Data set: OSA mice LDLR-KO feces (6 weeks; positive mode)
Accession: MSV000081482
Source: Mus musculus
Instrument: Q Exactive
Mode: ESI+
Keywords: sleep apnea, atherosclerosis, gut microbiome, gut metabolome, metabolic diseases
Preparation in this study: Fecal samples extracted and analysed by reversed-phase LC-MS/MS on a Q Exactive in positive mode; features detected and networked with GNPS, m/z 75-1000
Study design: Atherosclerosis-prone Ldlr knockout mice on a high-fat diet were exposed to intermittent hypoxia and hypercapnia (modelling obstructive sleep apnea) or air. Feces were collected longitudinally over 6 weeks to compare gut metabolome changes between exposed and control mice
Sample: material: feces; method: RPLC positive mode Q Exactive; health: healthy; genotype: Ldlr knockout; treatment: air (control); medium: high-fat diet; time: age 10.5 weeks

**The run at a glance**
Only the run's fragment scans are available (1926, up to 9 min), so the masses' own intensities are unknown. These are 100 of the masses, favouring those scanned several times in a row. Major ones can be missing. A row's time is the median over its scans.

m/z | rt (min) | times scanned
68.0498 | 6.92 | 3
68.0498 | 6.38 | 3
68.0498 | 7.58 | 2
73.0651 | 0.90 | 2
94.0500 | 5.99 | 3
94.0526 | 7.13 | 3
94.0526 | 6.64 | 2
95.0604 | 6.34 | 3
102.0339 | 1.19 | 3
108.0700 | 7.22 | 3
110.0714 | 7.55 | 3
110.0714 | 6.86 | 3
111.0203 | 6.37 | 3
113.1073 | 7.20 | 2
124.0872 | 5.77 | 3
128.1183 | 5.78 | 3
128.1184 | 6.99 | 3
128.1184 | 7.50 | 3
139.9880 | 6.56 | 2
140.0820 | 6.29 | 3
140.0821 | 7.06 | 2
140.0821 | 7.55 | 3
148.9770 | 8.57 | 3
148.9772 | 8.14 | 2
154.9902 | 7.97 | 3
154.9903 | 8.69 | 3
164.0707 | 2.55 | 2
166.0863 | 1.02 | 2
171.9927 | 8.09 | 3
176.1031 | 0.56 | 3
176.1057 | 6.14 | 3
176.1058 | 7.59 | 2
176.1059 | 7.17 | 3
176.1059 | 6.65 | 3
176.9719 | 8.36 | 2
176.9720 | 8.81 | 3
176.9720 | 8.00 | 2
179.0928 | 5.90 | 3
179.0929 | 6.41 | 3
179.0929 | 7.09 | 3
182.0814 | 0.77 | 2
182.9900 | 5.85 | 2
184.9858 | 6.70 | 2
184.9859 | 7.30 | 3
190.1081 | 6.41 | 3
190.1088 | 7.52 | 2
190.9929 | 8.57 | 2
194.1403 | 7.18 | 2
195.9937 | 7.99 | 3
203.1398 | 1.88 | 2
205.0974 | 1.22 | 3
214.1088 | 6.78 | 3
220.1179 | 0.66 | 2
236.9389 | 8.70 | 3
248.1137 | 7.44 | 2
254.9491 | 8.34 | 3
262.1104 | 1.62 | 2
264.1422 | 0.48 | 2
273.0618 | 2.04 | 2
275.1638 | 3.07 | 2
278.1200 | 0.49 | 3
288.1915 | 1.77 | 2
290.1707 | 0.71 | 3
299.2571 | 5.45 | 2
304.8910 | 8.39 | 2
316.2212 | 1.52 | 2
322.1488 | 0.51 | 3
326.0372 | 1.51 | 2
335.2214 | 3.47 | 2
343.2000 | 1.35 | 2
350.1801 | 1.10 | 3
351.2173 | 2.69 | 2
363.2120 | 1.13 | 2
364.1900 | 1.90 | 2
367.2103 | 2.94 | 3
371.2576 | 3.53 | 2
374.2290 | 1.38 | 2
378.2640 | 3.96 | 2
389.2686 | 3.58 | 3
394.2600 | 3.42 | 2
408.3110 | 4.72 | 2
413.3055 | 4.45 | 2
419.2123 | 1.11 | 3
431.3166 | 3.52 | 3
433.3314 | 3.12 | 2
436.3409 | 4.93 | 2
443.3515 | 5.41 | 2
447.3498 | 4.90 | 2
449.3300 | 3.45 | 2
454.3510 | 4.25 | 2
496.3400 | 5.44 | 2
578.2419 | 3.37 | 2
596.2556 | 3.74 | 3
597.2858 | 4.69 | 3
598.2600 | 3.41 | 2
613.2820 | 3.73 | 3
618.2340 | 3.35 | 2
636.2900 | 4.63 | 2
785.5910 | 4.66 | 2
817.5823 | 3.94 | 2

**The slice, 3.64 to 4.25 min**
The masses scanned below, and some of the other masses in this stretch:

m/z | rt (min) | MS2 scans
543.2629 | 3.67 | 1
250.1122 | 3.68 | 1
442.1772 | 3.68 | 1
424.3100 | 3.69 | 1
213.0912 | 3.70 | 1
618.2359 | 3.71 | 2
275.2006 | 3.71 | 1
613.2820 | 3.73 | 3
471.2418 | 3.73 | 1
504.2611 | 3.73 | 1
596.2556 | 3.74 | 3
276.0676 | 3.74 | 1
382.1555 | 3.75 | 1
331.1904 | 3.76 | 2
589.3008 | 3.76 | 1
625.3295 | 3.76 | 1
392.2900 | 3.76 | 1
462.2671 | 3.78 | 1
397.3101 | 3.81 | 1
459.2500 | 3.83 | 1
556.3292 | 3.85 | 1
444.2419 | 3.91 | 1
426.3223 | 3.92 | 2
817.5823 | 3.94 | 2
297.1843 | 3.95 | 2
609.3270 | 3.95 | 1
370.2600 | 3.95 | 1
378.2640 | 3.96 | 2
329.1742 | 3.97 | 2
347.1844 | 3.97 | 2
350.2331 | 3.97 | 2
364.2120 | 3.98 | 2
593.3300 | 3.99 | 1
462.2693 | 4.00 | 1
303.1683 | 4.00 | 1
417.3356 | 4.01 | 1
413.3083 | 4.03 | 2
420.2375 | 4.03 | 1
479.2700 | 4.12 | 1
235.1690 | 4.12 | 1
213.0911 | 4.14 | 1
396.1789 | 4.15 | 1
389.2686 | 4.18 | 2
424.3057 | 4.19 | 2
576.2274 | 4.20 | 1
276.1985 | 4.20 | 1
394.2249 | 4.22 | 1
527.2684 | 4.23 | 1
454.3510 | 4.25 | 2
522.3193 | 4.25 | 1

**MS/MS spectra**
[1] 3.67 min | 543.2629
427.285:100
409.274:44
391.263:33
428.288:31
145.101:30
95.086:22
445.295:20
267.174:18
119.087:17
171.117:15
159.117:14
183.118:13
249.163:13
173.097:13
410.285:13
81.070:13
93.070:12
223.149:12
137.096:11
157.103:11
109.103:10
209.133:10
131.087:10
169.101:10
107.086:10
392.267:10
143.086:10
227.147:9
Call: Composition C27H43O9S+; not identified further. (p = 0.92).
Assigned peaks: m/z 445.295 C27H41O5+ (loss of H2O4S); m/z 427.285 C24H43O4S+ (loss of C3O5); m/z 410.285 C24H42O3S+•; m/z 267.174 C19H23O+; m/z 249.163 C19H21+; m/z 227.147 C13H23OS+; m/z 223.149 C17H19+; m/z 209.133 C16H17+; m/z 183.118 C14H15+; m/z 173.097 C12H13O+; m/z 171.117 C13H15+; m/z 169.101 C13H13+; m/z 159.117 C12H15+; m/z 145.101 C11H13+; m/z 143.086 C11H11+; m/z 137.096 C9H13O+; m/z 109.103 C8H13+; m/z 107.086 C8H11+; m/z 95.086 C7H11+; m/z 93.070 C7H9+; m/z 81.070 C6H9+

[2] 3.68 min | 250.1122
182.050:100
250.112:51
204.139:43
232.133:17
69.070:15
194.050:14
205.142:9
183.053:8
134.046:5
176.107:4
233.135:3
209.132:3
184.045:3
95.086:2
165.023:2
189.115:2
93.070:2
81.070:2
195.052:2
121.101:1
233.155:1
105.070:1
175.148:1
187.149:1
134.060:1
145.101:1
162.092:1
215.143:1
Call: [M+H]+ of C11H15N5S; best candidate, uncertain: N-(3-methylbut-2-enyl)-2-methylsulfanyl-7H-purin-6-amine, CSc1nc(NCC=C(C)C)c2[nH]cnc2n1. (p = 0.69).
Assigned peaks: m/z 250.112 precursor; m/z 204.139 C11H16N4+•; m/z 194.050 C7H8N5S+ (loss of C4H8); m/z 182.050 C6H8N5S+ (loss of C5H8); m/z 134.046 C5H4N5+ (loss of C6H12S); m/z 69.070 C5H9+ (loss of C6H7N5S)
Chance of each structure for C11H15N5S [M+H]+: N-(3-methylbut-2-enyl)-2-methylsulfanyl-7H-purin-6-amine, CSc1nc(NCC=C(C)C)c2[nH]cnc2n1, p=0.69; other, p=0.31

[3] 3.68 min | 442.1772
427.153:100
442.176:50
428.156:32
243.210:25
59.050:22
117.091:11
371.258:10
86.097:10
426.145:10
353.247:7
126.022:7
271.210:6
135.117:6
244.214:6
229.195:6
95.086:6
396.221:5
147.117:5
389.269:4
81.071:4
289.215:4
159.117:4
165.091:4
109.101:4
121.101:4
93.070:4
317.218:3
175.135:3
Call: Fragments with one fitting formula: 135.117 C10H15+, 95.086 C7H11+, 86.097 C5H12N+, 59.050 C3H7O+.

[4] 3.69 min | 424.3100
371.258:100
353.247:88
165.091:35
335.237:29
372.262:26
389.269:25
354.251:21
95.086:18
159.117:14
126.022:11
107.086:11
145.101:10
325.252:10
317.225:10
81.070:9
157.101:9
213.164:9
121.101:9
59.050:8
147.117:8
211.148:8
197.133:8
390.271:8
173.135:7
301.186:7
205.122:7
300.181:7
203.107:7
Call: Fragments with one fitting formula: 159.117 C12H15+, 157.101 C12H13+, 147.117 C11H15+, 145.101 C11H13+, 121.101 C9H13+, 107.086 C8H11+, 95.086 C7H11+, 81.070 C6H9+, 59.050 C3H7O+.

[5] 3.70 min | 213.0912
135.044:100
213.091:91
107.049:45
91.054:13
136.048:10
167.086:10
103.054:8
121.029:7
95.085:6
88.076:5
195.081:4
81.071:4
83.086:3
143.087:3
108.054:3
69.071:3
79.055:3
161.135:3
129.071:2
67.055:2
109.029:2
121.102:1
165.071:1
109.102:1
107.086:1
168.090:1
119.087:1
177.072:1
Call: [M+H]+ of C14H12O2; best candidate, uncertain: Pinosylvin, Oc1cc(O)cc(C=Cc2ccccc2)c1. (p = 0.61). Class: Stilbenes.
Assigned peaks: m/z 213.091 precursor; m/z 167.086 C13H11+ (loss of CH2O2); m/z 135.044 C8H7O2+ (loss of C6H6); m/z 121.029 C7H5O2+ (loss of C7H8); m/z 107.049 C7H7O+ (loss of C7H6O); m/z 103.054 C8H7+ (loss of C6H6O2); m/z 91.054 C7H7+ (loss of C7H6O2)
Chance of each structure for C14H12O2 [M+H]+: Pinosylvin, Oc1cc(O)cc(C=Cc2ccccc2)c1, p=0.61; 2-phenyl-2,3-dihydro-1-benzofuran-4-ol, Oc1cccc2c1CC(c1ccccc1)O2, p=0.04; other, p=0.35

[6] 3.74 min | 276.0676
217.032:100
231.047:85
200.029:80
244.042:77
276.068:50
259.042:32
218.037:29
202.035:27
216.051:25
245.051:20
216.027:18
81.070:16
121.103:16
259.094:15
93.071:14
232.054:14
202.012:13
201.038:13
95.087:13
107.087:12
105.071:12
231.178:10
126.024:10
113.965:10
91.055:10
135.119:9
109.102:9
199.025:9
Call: Composition C14H14NO3S+; not identified further. (p = 0.90).
Assigned peaks: m/z 276.068 precursor; m/z 259.042 C14H11O3S+ (loss of NH3); m/z 245.051 C13H11NO2S+•; m/z 244.042 C13H10NO2S+ (loss of CH4O); m/z 232.054 C13H12O2S+•; m/z 231.047 C13H11O2S+ (loss of CH3NO); m/z 217.032 C12H9O2S+ (loss of C2H5NO); m/z 201.038 C12H9OS+ (loss of C2H5NO2); m/z 200.029 C12H8OS+•; m/z 113.965 C3NO2S+ (loss of C11H14O); m/z 107.087 C8H11+ (loss of C6H3NO3S); m/z 105.071 C8H9+ (loss of C6H5NO3S); m/z 93.071 C7H9+ (loss of C7H5NO3S); m/z 91.055 C7H7+ (loss of C7H7NO3S); m/z 81.070 C6H9+ (loss of C8H5NO3S)

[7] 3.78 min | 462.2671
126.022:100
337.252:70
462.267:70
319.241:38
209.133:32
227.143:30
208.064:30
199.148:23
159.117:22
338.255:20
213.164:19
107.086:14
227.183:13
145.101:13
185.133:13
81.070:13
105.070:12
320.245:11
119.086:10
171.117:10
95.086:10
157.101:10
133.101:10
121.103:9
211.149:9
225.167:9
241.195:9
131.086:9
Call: Level 3: related to the [M+H-2H2O]+ ion of Taurodeoxycholic acid, CC(CCC(=O)NCCS(=O)(=O)O)C1CCC2C3CCC4CC(O)CCC4(C)C3CC(O)C12C, with -H2 (-2.0157 Da). That gives C26H40NO4S+. The link is tentative.
Assigned peaks: m/z 462.267 precursor; m/z 337.252 C24H33O+ (loss of C2H7NO3S); m/z 319.241 C24H31+; m/z 241.195 C18H25+; m/z 227.183 C14H27S+; m/z 227.143 C16H19O+; m/z 225.167 C14H25S+; m/z 213.164 C16H21+; m/z 211.149 C16H19+; m/z 209.133 C16H17+; m/z 208.064 C7H14NO4S+; m/z 199.148 C15H19+; m/z 185.133 C14H17+; m/z 171.117 C13H15+; m/z 159.117 C12H15+; m/z 157.101 C12H13+; m/z 145.101 C11H13+; m/z 133.101 C10H13+; m/z 131.086 C10H11+; m/z 126.022 C2H8NO3S+; m/z 119.086 C9H11+; m/z 107.086 C8H11+; m/z 105.070 C8H9+

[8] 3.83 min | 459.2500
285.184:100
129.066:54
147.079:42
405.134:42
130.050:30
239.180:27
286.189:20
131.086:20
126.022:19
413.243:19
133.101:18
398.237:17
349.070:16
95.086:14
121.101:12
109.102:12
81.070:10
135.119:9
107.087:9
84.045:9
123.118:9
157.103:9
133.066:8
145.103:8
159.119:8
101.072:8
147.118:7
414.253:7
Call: Best ion formula, uncertain: C25H35N2O6+. (p = 0.69).
Assigned peaks: m/z 413.243 C24H33N2O4+ (loss of CH2O2); m/z 285.184 C19H25O2+ (loss of C6H10N2O4); m/z 239.180 C18H23+; m/z 133.101 C10H13+; m/z 133.066 C9H9O+; m/z 131.086 C10H11+; m/z 130.050 C5H8NO3+; m/z 129.066 C5H9N2O2+; m/z 121.101 C9H13+; m/z 109.102 C8H13+; m/z 107.087 C8H11+; m/z 101.072 C4H9N2O+; m/z 95.086 C7H11+; m/z 84.045 C4H6NO+; m/z 81.070 C6H9+

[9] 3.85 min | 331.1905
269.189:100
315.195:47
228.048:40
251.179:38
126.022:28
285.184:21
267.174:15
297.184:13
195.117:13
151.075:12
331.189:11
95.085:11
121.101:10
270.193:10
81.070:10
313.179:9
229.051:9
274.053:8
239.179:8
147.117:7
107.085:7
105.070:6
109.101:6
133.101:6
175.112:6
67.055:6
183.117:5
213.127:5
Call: Composition C20H27O4+; not identified further. (p = 1.00).
Assigned peaks: m/z 331.189 precursor; m/z 313.179 C20H25O3+ (loss of H2O); m/z 285.184 C19H25O2+ (loss of CH2O2); m/z 269.189 C19H25O+ (loss of CH2O3); m/z 267.174 C19H23O+ (loss of CH2O2 + H2O); m/z 251.179 C19H23+ (loss of CH4O4); m/z 239.179 C18H23+ (loss of C2H4O4); m/z 213.127 C15H17O+ (loss of C5H10O3); m/z 195.117 C15H15+ (loss of C5H12O4); m/z 183.117 C14H15+ (loss of C6H12O4); m/z 175.112 C12H15O+ (loss of C8H12O3); m/z 151.075 C9H11O2+ (loss of C11H16O2); m/z 147.117 C11H15+ (loss of C9H12O4); m/z 133.101 C10H13+ (loss of C10H14O4); m/z 121.101 C9H13+; m/z 109.101 C8H13+; m/z 107.085 C8H11+; m/z 105.070 C8H9+; m/z 95.085 C7H11+; m/z 81.070 C6H9+; m/z 67.055 C5H7+

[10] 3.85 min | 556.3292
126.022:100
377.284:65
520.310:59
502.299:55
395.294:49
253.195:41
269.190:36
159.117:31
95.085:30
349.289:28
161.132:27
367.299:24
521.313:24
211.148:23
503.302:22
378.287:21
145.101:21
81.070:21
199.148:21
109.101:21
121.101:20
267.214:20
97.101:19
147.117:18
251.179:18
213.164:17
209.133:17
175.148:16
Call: C29H50NO7S+; most likely C29H49NO7S as [M+H]+. No structure assigned. (p = 0.85).
Assigned peaks: m/z 520.310 C29H46NO5S+ (loss of 2 H2O); m/z 502.299 C29H44NO4S+ (loss of 3 H2O); m/z 395.294 C27H39O2+; m/z 377.284 C27H37O+; m/z 367.299 C26H39O+; m/z 349.289 C26H37+; m/z 269.190 C19H25O+; m/z 267.214 C17H31S+; m/z 253.195 C19H25+; m/z 251.179 C19H23+; m/z 213.164 C16H21+; m/z 211.148 C16H19+; m/z 209.133 C16H17+; m/z 199.148 C15H19+; m/z 175.148 C13H19+; m/z 161.132 C12H17+; m/z 159.117 C12H15+; m/z 147.117 C11H15+; m/z 145.101 C11H13+; m/z 126.022 C2H8NO3S+; m/z 121.101 C9H13+; m/z 109.101 C8H13+; m/z 97.101 C7H13+; m/z 95.085 C7H11+; m/z 81.070 C6H9+

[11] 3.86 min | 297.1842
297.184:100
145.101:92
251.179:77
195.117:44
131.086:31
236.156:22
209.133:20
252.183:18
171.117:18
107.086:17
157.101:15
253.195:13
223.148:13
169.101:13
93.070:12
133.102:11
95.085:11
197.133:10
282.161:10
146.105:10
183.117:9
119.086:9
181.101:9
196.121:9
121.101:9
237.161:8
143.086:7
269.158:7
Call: Composition C20H25O2+; not identified further. (p = 1.00).
Assigned peaks: m/z 297.184 precursor; m/z 282.161 C19H22O2+•; m/z 253.195 C19H25+ (loss of CO2); m/z 251.179 C19H23+ (loss of CH2O2); m/z 236.156 C18H20+•; m/z 223.148 C17H19+ (loss of C3H6O2); m/z 209.133 C16H17+ (loss of C4H8O2); m/z 197.133 C15H17+ (loss of C5H8O2); m/z 195.117 C15H15+ (loss of C5H10O2); m/z 183.117 C14H15+ (loss of C6H10O2); m/z 181.101 C14H13+ (loss of C6H12O2); m/z 171.117 C13H15+ (loss of C7H10O2); m/z 169.101 C13H13+ (loss of C7H12O2); m/z 157.101 C12H13+ (loss of C8H12O2); m/z 145.101 C11H13+ (loss of C9H12O2); m/z 143.086 C11H11+ (loss of C9H14O2); m/z 133.102 C10H13+ (loss of C10H12O2); m/z 131.086 C10H11+ (loss of C10H14O2); m/z 121.101 C9H13+ (loss of C11H12O2); m/z 119.086 C9H11+ (loss of C11H14O2); m/z 107.086 C8H11+ (loss of C12H14O2); m/z 95.085 C7H11+; m/z 93.070 C7H9+

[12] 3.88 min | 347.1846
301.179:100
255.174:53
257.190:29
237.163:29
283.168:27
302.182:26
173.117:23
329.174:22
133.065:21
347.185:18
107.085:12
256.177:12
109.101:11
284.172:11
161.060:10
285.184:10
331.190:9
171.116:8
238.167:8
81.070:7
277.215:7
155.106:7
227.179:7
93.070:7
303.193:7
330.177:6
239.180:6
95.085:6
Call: C20H27O5+; most likely C20H26O5 as [M+H]+. No structure assigned. (p = 0.94).
Assigned peaks: m/z 347.185 precursor; m/z 329.174 C20H25O4+ (loss of H2O); m/z 301.179 C19H25O3+ (loss of CH2O2); m/z 285.184 C19H25O2+ (loss of CH2O3); m/z 283.168 C19H23O2+ (loss of CH2O2 + H2O); m/z 257.190 C18H25O+ (loss of C2H2O4); m/z 255.174 C18H23O+ (loss of C2H4O4); m/z 239.180 C18H23+ (loss of C2H4O5); m/z 237.163 C18H21+ (loss of C2H6O5); m/z 227.179 C17H23+ (loss of C3H4O5); m/z 173.117 C9H17O3+ (loss of C11H10O2); m/z 171.116 C13H15+ (loss of C7H12O5); m/z 161.060 C10H9O2+ (loss of C10H18O3); m/z 155.106 C9H15O2+ (loss of C11H12O3); m/z 133.065 C9H9O+; m/z 109.101 C8H13+; m/z 107.085 C8H11+; m/z 95.085 C7H11+; m/z 93.070 C7H9+; m/z 81.070 C6H9+

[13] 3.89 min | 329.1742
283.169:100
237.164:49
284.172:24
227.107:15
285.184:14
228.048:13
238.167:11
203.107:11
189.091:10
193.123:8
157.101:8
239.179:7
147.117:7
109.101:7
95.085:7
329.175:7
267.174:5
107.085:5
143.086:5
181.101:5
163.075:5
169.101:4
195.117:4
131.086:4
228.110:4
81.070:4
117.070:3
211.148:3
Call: Elutes with scan 12, and together they fit one molecule, C20H26O5, as [M+H]+ there and [M+H-H2O]+ here. That would make the ion C20H25O4+.
Assigned peaks: m/z 329.175 precursor; m/z 283.169 C19H23O2+ (loss of CH2O2); m/z 239.179 C18H23+ (loss of C2H2O4); m/z 237.164 C18H21+ (loss of C2H4O4); m/z 227.107 C15H15O2+ (loss of C5H10O2); m/z 195.117 C15H15+ (loss of C5H10O4); m/z 193.123 C12H17O2+ (loss of C8H8O2); m/z 189.091 C12H13O2+ (loss of C8H12O2); m/z 181.101 C14H13+ (loss of C6H12O4); m/z 169.101 C13H13+ (loss of C7H12O4); m/z 157.101 C12H13+ (loss of C8H12O4); m/z 147.117 C11H15+ (loss of C9H10O4); m/z 143.086 C11H11+ (loss of C9H14O4); m/z 131.086 C10H11+ (loss of C10H14O4); m/z 117.070 C9H9+; m/z 109.101 C8H13+; m/z 107.085 C8H11+; m/z 95.085 C7H11+; m/z 81.070 C6H9+

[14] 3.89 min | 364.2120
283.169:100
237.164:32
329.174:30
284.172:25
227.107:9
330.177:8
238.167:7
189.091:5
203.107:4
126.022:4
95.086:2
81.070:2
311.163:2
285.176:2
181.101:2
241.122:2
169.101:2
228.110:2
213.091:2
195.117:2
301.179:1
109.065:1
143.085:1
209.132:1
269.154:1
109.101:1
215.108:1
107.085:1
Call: C20H30NO5+; most likely C20H26O5 as [M+NH4]+. No structure assigned. (p = 0.99).
Assigned peaks: m/z 329.174 C20H25O4+ (loss of H2O + NH3); m/z 283.169 C19H23O2+; m/z 237.164 C18H21+; m/z 189.091 C12H13O2+ (loss of C8H17NO3)
Chance of each structure for C20H26O5 [M+NH4]+: CC(C(=O)O)c1ccc2c(c1)C(O)CC1C(C)(C(=O)O)CCCC21C (in silico), p=0.08; CC(CO)c1ccc2c(c1)C(=O)CC1C(C)(C(=O)O)CCC(O)C21C, p=0.05; other, p=0.87

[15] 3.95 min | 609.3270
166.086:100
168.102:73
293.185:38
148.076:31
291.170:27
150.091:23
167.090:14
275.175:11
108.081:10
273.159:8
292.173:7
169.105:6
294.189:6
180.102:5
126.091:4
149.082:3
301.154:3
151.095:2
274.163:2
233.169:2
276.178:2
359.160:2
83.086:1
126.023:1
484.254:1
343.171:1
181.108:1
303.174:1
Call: Composition C33H45N4O7+; not identified further. (p = 0.96).
Assigned peaks: m/z 293.185 C16H25N2O3+; m/z 291.170 C16H23N2O3+; m/z 275.175 C16H23N2O2+; m/z 273.159 C16H21N2O2+; m/z 180.102 C10H14NO2+; m/z 168.102 C9H14NO2+; m/z 166.086 C9H12NO2+; m/z 150.091 C9H12NO+; m/z 148.076 C9H10NO+; m/z 108.081 C7H10N+

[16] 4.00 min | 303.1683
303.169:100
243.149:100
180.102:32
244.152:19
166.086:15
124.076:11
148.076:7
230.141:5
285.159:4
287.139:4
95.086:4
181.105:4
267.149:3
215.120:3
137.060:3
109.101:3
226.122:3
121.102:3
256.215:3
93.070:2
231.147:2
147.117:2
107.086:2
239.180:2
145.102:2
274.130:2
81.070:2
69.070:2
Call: C17H23N2O3+; most likely C17H22N2O3 as [M+H]+. No structure assigned. (p = 0.98).
Assigned peaks: m/z 303.169 precursor; m/z 287.139 C16H19N2O3+ (loss of CH4); m/z 285.159 C17H21N2O2+ (loss of H2O); m/z 243.149 C15H19N2O+ (loss of C2H4O2); m/z 180.102 C10H14NO2+ (loss of C7H9NO); m/z 166.086 C9H12NO2+ (loss of C8H11NO); m/z 148.076 C9H10NO+ (loss of C8H13NO2); m/z 124.076 C7H10NO+ (loss of C10H13NO2)
Chance of each structure for C17H22N2O3 [M+H]+: CCC1=C(C)C(=O)NC1=Cc1[nH]c(C)c(CCC(=O)O)c1C, p=0.16; other, p=0.84

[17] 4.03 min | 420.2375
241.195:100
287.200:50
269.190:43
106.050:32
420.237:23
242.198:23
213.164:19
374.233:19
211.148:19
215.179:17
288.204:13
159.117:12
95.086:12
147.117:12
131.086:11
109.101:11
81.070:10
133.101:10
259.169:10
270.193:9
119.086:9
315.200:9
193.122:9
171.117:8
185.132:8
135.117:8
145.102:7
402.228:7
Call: C23H34NO6+; most likely C23H33NO6 as [M+H]+. No structure assigned. (p = 0.94).
Assigned peaks: m/z 420.237 precursor; m/z 402.228 C23H32NO5+ (loss of H2O); m/z 374.233 C22H32NO4+ (loss of CH2O2); m/z 287.200 C19H27O2+ (loss of C4H7NO4); m/z 269.190 C19H25O+ (loss of C4H9NO5); m/z 259.169 C17H23O2+ (loss of C6H11NO4); m/z 241.195 C18H25+ (loss of C5H9NO6); m/z 215.179 C16H23+; m/z 213.164 C16H21+; m/z 211.148 C16H19+; m/z 193.122 C12H17O2+; m/z 185.132 C14H17+; m/z 171.117 C13H15+; m/z 159.117 C12H15+; m/z 147.117 C11H15+; m/z 145.102 C11H13+; m/z 135.117 C10H15+; m/z 133.101 C10H13+; m/z 131.086 C10H11+; m/z 119.086 C9H11+; m/z 109.101 C8H13+; m/z 106.050 C3H8NO3+; m/z 95.086 C7H11+; m/z 81.070 C6H9+

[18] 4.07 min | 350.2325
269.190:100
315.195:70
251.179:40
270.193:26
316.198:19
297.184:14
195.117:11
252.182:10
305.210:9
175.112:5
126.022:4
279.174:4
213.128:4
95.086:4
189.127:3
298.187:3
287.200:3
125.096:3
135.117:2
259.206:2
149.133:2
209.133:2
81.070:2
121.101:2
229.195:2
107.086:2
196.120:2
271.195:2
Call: [M+NH4]+ of C20H28O4; a weak lead is CC(C)(O)c1ccc2c(c1)C(O)CC1C(C)(C(=O)O)CCCC21C or something close to it. (p = 0.65).
Assigned peaks: m/z 315.195 C20H27O3+ (loss of H2O + NH3); m/z 305.210 C19H29O3+ (loss of CH3NO); m/z 297.184 C20H25O2+ (loss of 2 H2O + NH3); m/z 279.174 C20H23O+; m/z 269.190 C19H25O+; m/z 251.179 C19H23+; m/z 175.112 C12H15O+ (loss of C8H17NO3)
Chance of each structure for C20H28O4 [M+NH4]+: CC(C)(O)c1ccc2c(c1)C(O)CC1C(C)(C(=O)O)CCCC21C, p=0.28; CC(CO)c1ccc2c(c1)C(O)CC1C(C)(C(=O)O)CCCC21C, p=0.12; 1beta,7beta-Dihydroxydehydroabietic acid, CC(C)c1ccc2c(c1)C(O)CC1C(C)(C(=O)O)CCC(O)C21C, p=0.05; CC(C)(O)c1ccc2c(c1)CCC1C(C)(C(=O)O)CCC(O)C21C, p=0.03; CC(O)(CO)c1ccc2c(c1)CCC1C(C)(C(=O)O)CCCC21C, p=0.03; other, p=0.49

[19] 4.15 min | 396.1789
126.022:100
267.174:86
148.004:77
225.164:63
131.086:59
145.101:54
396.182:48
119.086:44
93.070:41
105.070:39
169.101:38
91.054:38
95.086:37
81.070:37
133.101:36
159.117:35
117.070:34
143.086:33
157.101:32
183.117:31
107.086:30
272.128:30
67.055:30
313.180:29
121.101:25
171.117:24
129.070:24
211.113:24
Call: Fragments with one fitting formula: 171.117 C13H15+, 169.101 C13H13+, 159.117 C12H15+, 157.101 C12H13+, 145.101 C11H13+, 143.086 C11H11+, 133.101 C10H13+, 131.086 C10H11+, 129.070 C10H9+, 121.101 C9H13+, 119.086 C9H11+, 117.070 C9H9+, 107.086 C8H11+, 105.070 C8H9+, 95.086 C7H11+, 93.070 C7H9+, 91.054 C7H7+, 81.070 C6H9+, 67.055 C5H7+. Commonly read as 91.054 (benzyl or tropylium), though other structures fit. Ranked ion formulas (unconfirmed): C16H31NO8P+, score 0.33.

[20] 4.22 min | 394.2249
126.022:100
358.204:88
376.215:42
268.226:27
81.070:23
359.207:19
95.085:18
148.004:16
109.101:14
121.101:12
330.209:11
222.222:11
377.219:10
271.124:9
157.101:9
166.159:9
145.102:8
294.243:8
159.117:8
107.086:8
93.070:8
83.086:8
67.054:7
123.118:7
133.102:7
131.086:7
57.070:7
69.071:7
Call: C18H36NO6S+; most likely C18H35NO6S as [M+H]+. No structure assigned. (p = 0.98).
Assigned peaks: m/z 376.215 C18H34NO5S+ (loss of H2O); m/z 358.204 C18H32NO4S+ (loss of 2 H2O); m/z 330.209 C17H32NO3S+ (loss of CH2O2 + H2O); m/z 294.243 C18H32NO2+; m/z 268.226 C16H30NO2+ (loss of C2H6O4S); m/z 222.222 C15H28N+ (loss of C3H8O6S); m/z 166.159 C11H20N+; m/z 159.117 C12H15+; m/z 157.101 C12H13+; m/z 145.102 C11H13+; m/z 133.102 C10H13+; m/z 131.086 C10H11+; m/z 126.022 C2H8NO3S+; m/z 121.101 C9H13+; m/z 109.101 C8H13+; m/z 107.086 C8H11+; m/z 95.085 C7H11+; m/z 93.070 C7H9+; m/z 83.086 C6H11+; m/z 81.070 C6H9+; m/z 69.071 C5H9+; m/z 67.054 C5H7+; m/z 57.070 C4H9+
Chance of each structure for C18H35NO6S [M+H]+: O=C(O)CCCCCCCCCCCCCCC(=O)NCCS(=O)(=O)O (in silico), p=0.19; other, p=0.81

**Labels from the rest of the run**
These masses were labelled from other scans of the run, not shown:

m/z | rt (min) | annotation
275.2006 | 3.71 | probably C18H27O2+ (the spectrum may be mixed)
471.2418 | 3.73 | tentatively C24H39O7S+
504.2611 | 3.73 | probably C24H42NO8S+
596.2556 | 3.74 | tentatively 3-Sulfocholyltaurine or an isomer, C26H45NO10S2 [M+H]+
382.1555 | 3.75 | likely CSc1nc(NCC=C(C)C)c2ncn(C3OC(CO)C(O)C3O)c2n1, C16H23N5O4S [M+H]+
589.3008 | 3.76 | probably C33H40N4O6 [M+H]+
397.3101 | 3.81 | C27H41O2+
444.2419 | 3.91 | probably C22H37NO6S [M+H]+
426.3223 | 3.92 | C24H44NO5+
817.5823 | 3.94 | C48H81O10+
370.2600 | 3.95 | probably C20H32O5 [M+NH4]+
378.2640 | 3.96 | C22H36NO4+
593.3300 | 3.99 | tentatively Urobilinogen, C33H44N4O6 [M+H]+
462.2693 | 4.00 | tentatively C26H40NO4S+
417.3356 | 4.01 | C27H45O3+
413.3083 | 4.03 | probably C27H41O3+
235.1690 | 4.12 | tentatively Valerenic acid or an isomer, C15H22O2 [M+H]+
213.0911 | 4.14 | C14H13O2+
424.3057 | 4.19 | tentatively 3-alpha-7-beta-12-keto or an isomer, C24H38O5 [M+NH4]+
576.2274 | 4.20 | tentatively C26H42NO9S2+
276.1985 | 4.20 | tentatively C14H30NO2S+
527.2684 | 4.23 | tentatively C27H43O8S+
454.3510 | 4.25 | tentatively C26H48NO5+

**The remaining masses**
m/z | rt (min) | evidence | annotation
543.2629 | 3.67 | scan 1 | C27H43O9S+
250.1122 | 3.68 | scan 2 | tentatively N-(3-methylbut-2-enyl)-2-methylsulfanyl-7H-purin-6-amine, C11H15N5S [M+H]+
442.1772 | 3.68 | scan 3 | unassigned
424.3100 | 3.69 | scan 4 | unassigned
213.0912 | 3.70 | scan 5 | tentatively Pinosylvin, C14H12O2 [M+H]+
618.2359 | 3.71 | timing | probably [M+Na]+ of the molecule that gives 596.2556 (tentatively 3-Sulfocholyltaurine or an isomer)
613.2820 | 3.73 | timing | probably [M+NH4]+ of the molecule that gives 596.2556 (tentatively 3-Sulfocholyltaurine or an isomer)
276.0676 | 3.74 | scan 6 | C14H14NO3S+
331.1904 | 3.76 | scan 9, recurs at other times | C20H27O4+ (perhaps background, or a peak's tail)
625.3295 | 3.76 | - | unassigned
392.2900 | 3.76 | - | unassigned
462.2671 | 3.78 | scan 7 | C26H40NO4S+
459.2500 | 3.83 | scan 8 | tentatively C25H35N2O6+
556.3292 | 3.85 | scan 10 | probably C29H49NO7S [M+H]+
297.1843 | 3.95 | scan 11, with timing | probably [M+H-2H2O]+ of the molecule that gives 350.2331 (C20H28O4)
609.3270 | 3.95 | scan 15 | C33H45N4O7+
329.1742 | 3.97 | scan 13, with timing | probably [M+H-H2O]+ of the molecule that gives 347.1844 (C20H26O5)
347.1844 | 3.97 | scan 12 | probably C20H26O5 [M+H]+
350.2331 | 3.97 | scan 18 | tentatively CC(C)(O)c1ccc2c(c1)C(O)CC1C(C)(C(=O)O)CCCC21C or an isomer, C20H28O4 [M+NH4]+
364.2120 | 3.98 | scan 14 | probably C20H26O5 [M+NH4]+
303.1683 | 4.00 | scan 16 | probably C17H22N2O3 [M+H]+
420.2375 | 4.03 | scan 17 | probably C23H33NO6 [M+H]+
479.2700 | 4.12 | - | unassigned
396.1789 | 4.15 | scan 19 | unassigned
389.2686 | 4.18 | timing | probably [M+H-H2O]+ of the molecule that gives 424.3057 (tentatively 3-alpha-7-beta-12-keto or an isomer)
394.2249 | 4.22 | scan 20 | probably C18H35NO6S [M+H]+
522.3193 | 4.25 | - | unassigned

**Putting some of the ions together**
- At 3.74 min, 3 masses probably come from one molecule, tentatively 3-Sulfocholyltaurine or an isomer (C26H45NO10S2): 596.2556 [M+H]+, 618.2359 [M+Na]+ and 613.2820 [M+NH4]+.
- At 3.97 min, 2 masses probably come from one molecule, C20H26O5: 347.1844 [M+H]+ and 329.1742 [M+H-H2O]+.
- At 3.97 min, 2 masses probably come from one molecule, tentatively CC(C)(O)c1ccc2c(c1)C(O)CC1C(C)(C(=O)O)CCCC21C or an isomer (C20H28O4): 350.2331 [M+NH4]+ and 297.1843 [M+H-2H2O]+.
- At 4.19 min, 2 masses probably come from one molecule, tentatively 3-alpha-7-beta-12-keto or an isomer (C24H38O5): 424.3057 [M+NH4]+ and 389.2686 [M+H-H2O]+.